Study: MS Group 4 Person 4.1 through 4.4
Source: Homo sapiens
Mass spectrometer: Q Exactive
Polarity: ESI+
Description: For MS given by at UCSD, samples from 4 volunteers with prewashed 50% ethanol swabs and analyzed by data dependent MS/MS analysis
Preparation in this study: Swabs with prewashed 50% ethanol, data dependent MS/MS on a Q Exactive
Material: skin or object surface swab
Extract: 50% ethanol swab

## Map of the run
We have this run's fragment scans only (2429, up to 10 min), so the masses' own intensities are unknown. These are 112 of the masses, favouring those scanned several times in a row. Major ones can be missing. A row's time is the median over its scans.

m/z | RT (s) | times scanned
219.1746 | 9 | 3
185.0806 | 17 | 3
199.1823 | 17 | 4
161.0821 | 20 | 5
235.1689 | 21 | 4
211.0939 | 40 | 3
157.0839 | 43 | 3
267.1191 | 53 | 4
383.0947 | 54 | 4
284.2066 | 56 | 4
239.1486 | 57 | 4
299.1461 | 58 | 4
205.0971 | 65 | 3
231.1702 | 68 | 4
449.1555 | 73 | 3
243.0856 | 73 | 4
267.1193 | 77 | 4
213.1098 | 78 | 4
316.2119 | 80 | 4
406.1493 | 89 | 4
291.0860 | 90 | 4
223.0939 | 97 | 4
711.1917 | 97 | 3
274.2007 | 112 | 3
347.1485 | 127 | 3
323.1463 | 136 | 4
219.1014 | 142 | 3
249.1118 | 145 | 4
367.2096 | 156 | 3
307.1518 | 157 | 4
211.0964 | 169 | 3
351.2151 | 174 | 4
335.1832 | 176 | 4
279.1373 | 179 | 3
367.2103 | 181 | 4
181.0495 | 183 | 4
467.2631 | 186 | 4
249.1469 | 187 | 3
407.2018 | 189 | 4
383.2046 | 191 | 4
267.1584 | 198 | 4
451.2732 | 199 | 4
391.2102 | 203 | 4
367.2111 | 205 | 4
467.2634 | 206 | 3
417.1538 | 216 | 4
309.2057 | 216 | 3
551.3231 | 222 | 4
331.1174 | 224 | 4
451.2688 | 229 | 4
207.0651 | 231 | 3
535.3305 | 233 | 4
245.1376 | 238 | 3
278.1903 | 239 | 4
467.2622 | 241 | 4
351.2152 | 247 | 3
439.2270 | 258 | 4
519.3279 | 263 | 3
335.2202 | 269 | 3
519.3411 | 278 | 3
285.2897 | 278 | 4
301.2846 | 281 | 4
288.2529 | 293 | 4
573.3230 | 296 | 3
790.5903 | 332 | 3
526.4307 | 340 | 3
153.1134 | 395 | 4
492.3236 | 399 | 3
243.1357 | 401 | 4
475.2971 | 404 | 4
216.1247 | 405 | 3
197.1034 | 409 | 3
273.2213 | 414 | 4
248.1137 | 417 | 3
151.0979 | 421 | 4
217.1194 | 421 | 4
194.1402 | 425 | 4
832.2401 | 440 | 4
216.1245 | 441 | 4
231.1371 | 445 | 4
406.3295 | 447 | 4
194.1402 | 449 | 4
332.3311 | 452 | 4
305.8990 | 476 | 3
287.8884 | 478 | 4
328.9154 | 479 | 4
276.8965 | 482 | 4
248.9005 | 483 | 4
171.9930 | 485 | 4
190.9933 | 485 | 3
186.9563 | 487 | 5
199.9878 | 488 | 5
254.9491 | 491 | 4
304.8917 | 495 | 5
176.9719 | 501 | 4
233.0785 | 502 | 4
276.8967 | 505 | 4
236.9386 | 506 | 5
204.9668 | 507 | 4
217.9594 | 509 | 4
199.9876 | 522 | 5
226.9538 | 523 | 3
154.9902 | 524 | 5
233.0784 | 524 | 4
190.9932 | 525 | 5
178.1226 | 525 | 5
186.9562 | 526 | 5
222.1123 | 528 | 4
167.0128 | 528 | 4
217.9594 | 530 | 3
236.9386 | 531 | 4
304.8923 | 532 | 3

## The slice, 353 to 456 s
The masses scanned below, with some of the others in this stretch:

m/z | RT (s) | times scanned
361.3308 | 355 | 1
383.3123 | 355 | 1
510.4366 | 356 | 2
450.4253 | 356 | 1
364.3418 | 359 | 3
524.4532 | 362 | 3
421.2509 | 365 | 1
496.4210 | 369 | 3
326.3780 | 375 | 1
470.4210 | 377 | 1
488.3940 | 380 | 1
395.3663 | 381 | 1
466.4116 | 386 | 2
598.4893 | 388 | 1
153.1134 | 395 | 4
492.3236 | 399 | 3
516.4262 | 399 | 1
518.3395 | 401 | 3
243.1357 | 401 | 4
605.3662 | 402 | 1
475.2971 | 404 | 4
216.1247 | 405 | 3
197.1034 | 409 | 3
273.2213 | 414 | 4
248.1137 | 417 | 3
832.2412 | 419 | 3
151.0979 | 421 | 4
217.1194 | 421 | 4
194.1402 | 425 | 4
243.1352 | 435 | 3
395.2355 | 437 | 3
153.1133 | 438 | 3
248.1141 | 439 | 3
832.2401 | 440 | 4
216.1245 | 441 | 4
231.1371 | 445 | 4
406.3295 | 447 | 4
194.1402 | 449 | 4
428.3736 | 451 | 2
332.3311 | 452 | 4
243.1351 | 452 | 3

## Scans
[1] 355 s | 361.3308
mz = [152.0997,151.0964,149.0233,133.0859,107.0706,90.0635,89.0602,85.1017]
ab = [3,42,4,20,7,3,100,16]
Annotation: Likely 2-[2-(2-pentadecoxyethoxy)ethoxy]ethanol, CCCCCCCCCCCCCCCOCCOCCOCCO or a close isomer (C21H44O4, [M+H]+). (p = 0.74). Likely class: Organooxygen compounds.
Peak assignments:
85.1017 C6H13+
107.0706 C4H11O3+
151.0964 C6H15O4+

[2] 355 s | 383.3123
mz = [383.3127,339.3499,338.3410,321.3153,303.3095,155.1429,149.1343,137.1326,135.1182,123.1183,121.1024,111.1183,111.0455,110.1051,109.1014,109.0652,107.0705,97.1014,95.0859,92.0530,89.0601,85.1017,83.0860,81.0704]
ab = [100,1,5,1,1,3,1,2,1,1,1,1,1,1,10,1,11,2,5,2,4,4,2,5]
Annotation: Appears at about the same time as scan 1, and together they fit one molecule, C21H44O4, as [M+H]+ there and [M+Na]+ here. Tentatively 2-[2-(2-pentadecoxyethoxy)ethoxy]ethanol, CCCCCCCCCCCCCCCOCCOCCOCCO or a related isomer (C21H44O4, [M+Na]+). (p = 0.70). Likely class: Organooxygen compounds. This ion alone may not settle the call.
Peak assignments:
81.0704 C6H9+
83.0860 C6H11+
85.1017 C6H13+
95.0859 C7H11+
97.1014 C7H13+
107.0705 C4H11O3+
109.0652 C7H9O+
109.1014 C8H13+
137.1326 C10H17+
155.1429 C10H19O+
383.3127 C21H44NaO4+ precursor

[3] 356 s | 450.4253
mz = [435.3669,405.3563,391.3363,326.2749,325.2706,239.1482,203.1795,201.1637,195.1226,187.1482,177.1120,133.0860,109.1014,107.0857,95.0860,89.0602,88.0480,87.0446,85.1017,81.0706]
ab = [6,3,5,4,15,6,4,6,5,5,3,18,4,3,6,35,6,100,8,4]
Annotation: By mass alone: 133.0860 C6H13O3+, 95.0860 C7H11+, 89.0602 C4H9O2+, 87.0446 C4H7O2+, 85.1017 C6H13+.

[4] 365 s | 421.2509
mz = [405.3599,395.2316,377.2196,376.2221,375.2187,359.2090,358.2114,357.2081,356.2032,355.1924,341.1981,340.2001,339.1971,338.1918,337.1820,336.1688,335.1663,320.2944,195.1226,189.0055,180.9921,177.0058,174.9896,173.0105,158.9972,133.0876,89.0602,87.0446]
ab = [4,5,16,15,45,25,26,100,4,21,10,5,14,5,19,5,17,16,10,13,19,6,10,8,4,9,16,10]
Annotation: By mass alone: 89.0602 C4H9O2+, 87.0446 C4H7O2+.

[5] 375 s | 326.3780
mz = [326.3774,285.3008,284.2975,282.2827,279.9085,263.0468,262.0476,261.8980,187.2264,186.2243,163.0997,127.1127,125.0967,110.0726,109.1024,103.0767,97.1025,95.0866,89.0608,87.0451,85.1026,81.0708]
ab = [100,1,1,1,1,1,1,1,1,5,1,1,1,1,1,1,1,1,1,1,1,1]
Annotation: Ion formula probably C22H48N+.

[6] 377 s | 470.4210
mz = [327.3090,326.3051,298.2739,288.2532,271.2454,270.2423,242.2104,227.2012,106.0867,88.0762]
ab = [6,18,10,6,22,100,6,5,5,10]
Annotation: Tentatively 2-[dodecanoyl(2-hydroxyethyl)amino]ethyl dodecanoate, CCCCCCCCCCCC(=O)OCCN(CCO)C(=O)CCCCCCCCCCC or a related isomer (C28H55NO4, [M+H]+). (p = 0.64). Likely class: Fatty Acyls.
Peak assignments:
88.0762 C4H10NO+
106.0867 C4H12NO2+
227.2012 C14H27O2+
270.2423 C16H32NO2+
288.2532 C16H34NO3+ (loss of C12H22O)
298.2739 C18H36NO2+ (loss of C10H20O2)
326.3051 C20H40NO2+ (loss of C8H16O2)

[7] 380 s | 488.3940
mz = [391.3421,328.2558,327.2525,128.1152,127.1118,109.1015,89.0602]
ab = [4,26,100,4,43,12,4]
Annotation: Ion formula probably C27H54NO6+.
Peak assignments:
109.1015 C8H13+
127.1118 C8H15O+
327.2525 C19H35O4+ (loss of C8H19NO2)
391.3421 C22H47O5+ (loss of C5H7NO)

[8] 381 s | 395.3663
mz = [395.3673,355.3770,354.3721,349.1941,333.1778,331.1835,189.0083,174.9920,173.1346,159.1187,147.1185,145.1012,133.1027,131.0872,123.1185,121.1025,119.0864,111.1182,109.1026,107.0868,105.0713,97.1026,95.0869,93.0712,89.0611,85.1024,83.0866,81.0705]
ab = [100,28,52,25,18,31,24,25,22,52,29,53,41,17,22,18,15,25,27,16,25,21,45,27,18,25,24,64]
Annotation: By mass alone: 145.1012 C11H13+, 81.0705 C6H9+.

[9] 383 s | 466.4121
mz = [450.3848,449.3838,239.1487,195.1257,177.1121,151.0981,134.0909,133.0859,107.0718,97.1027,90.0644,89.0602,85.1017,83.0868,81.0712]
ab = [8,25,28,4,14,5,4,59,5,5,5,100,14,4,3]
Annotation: Tentatively CCCCCCCCCCCCCCCOCCOCCOCCOCCOCCO or a related isomer (C25H52O6, [M+NH4]+). (p = 0.54). Likely class: Organooxygen compounds.
Peak assignments:
85.1017 C6H13+
239.1487 C10H23O6+
449.3838 C25H53O6+ (loss of NH3)

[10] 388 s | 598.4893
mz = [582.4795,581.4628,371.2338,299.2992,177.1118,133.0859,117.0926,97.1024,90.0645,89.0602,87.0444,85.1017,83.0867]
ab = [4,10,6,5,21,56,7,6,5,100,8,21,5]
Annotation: Tentatively CCCCCCCCCCCCCCCOCCOCCOCCOCCOCCOCCOCCOCCO or a related isomer (C31H64O9, [M+NH4]+). (p = 0.68). Likely class: Organooxygen compounds.
Peak assignments:
85.1017 C6H13+
87.0444 C4H7O2+
581.4628 C31H65O9+ (loss of NH3)

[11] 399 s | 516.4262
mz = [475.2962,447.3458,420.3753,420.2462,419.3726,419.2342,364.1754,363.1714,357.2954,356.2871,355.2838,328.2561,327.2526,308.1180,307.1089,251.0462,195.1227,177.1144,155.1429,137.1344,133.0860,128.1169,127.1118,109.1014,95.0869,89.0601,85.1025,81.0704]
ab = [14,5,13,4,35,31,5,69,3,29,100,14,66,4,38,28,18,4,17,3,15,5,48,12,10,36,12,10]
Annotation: Ion formula probably C29H58NO6+.
Peak assignments:
81.0704 C6H9+
109.1014 C8H13+
127.1118 C8H15O+
155.1429 C10H19O+
195.1227 C8H19O5+
327.2526 C19H35O4+ (loss of C10H23NO2)
355.2838 C21H39O4+ (loss of C8H19NO2)
419.3726 C24H51O5+ (loss of C5H7NO)

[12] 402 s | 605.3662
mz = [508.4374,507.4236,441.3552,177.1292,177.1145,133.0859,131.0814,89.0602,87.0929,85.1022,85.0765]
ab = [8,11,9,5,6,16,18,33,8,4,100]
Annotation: By mass alone: 133.0859 C6H13O3+, 131.0814 C5H11N2O2+, 89.0602 C4H9O2+, 85.0765 C4H9N2+.

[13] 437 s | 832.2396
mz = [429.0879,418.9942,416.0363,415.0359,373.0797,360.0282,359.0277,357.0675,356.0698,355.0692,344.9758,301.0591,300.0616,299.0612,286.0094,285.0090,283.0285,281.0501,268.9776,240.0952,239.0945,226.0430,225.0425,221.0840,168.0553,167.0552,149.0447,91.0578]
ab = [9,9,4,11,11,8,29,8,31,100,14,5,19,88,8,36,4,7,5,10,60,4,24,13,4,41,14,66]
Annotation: Likely siloxane background ion. (p = 0.95)

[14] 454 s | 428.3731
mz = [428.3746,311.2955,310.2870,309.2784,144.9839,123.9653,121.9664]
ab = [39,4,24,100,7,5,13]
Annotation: Formula candidates: C25H50NO4+ 0.63. If C25H50NO4+: fragments: 311.2955 C20H39O2+, 309.2784 C20H37O2+.

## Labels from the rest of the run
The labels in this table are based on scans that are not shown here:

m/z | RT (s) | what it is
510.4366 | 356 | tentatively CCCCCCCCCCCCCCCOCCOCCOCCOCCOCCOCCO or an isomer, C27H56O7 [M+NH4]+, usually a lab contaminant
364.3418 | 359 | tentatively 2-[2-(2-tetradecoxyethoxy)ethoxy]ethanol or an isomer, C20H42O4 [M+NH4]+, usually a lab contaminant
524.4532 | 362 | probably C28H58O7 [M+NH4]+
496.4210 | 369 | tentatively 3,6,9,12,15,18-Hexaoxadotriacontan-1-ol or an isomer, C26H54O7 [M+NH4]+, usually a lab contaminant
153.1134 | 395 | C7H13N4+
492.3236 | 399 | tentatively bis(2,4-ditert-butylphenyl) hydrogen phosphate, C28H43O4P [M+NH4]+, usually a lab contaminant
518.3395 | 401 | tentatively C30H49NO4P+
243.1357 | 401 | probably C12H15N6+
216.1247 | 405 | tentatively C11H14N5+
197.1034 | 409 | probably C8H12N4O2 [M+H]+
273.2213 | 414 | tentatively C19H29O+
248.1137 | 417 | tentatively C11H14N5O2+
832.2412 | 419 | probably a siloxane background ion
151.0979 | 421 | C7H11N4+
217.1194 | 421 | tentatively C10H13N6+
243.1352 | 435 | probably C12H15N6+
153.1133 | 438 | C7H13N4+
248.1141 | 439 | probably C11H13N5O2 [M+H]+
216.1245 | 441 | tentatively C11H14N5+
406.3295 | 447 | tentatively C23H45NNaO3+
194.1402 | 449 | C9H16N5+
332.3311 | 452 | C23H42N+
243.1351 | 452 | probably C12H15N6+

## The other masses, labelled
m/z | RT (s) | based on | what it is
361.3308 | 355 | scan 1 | likely 2-[2-(2-pentadecoxyethoxy)ethoxy]ethanol or an isomer, C21H44O4 [M+H]+, usually a lab contaminant
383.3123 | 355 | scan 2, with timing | probably [M+Na]+ of the molecule that gives 361.3308 (likely 2-[2-(2-pentadecoxyethoxy)ethoxy]ethanol or an isomer), usually a lab contaminant
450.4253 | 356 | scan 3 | unknown
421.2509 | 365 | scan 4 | unknown
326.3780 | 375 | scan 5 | tentatively C22H48N+
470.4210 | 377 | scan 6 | tentatively 2-[dodecanoyl(2-hydroxyethyl)amino]ethyl dodecanoate or an isomer, C28H55NO4 [M+H]+, usually a lab contaminant
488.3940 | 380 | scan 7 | tentatively C27H54NO6+
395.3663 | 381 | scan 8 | unknown
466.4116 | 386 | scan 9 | tentatively CCCCCCCCCCCCCCCOCCOCCOCCOCCOCCO or an isomer, C25H52O6 [M+NH4]+, usually a lab contaminant
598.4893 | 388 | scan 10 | tentatively CCCCCCCCCCCCCCCOCCOCCOCCOCCOCCOCCOCCOCCO or an isomer, C31H64O9 [M+NH4]+, usually a lab contaminant
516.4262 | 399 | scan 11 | tentatively C29H58NO6+
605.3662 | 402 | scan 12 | unknown
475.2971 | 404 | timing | probably [M+H]+ of the molecule that gives 492.3236 (C28H43O4P), usually a lab contaminant
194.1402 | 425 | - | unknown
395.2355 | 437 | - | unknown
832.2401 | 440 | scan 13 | probably a siloxane background ion
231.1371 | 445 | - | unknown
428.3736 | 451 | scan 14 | unknown

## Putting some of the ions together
- At 355 s, 2 masses probably come from one molecule, likely 2-[2-(2-pentadecoxyethoxy)ethoxy]ethanol or an isomer (C21H44O4), usually a lab contaminant: 361.3308 [M+H]+ and 383.3123 [M+Na]+.
- At 399 s, 2 masses probably come from one molecule, tentatively bis(2,4-ditert-butylphenyl) hydrogen phosphate (C28H43O4P), usually a lab contaminant: 492.3236 [M+NH4]+ and 475.2971 [M+H]+.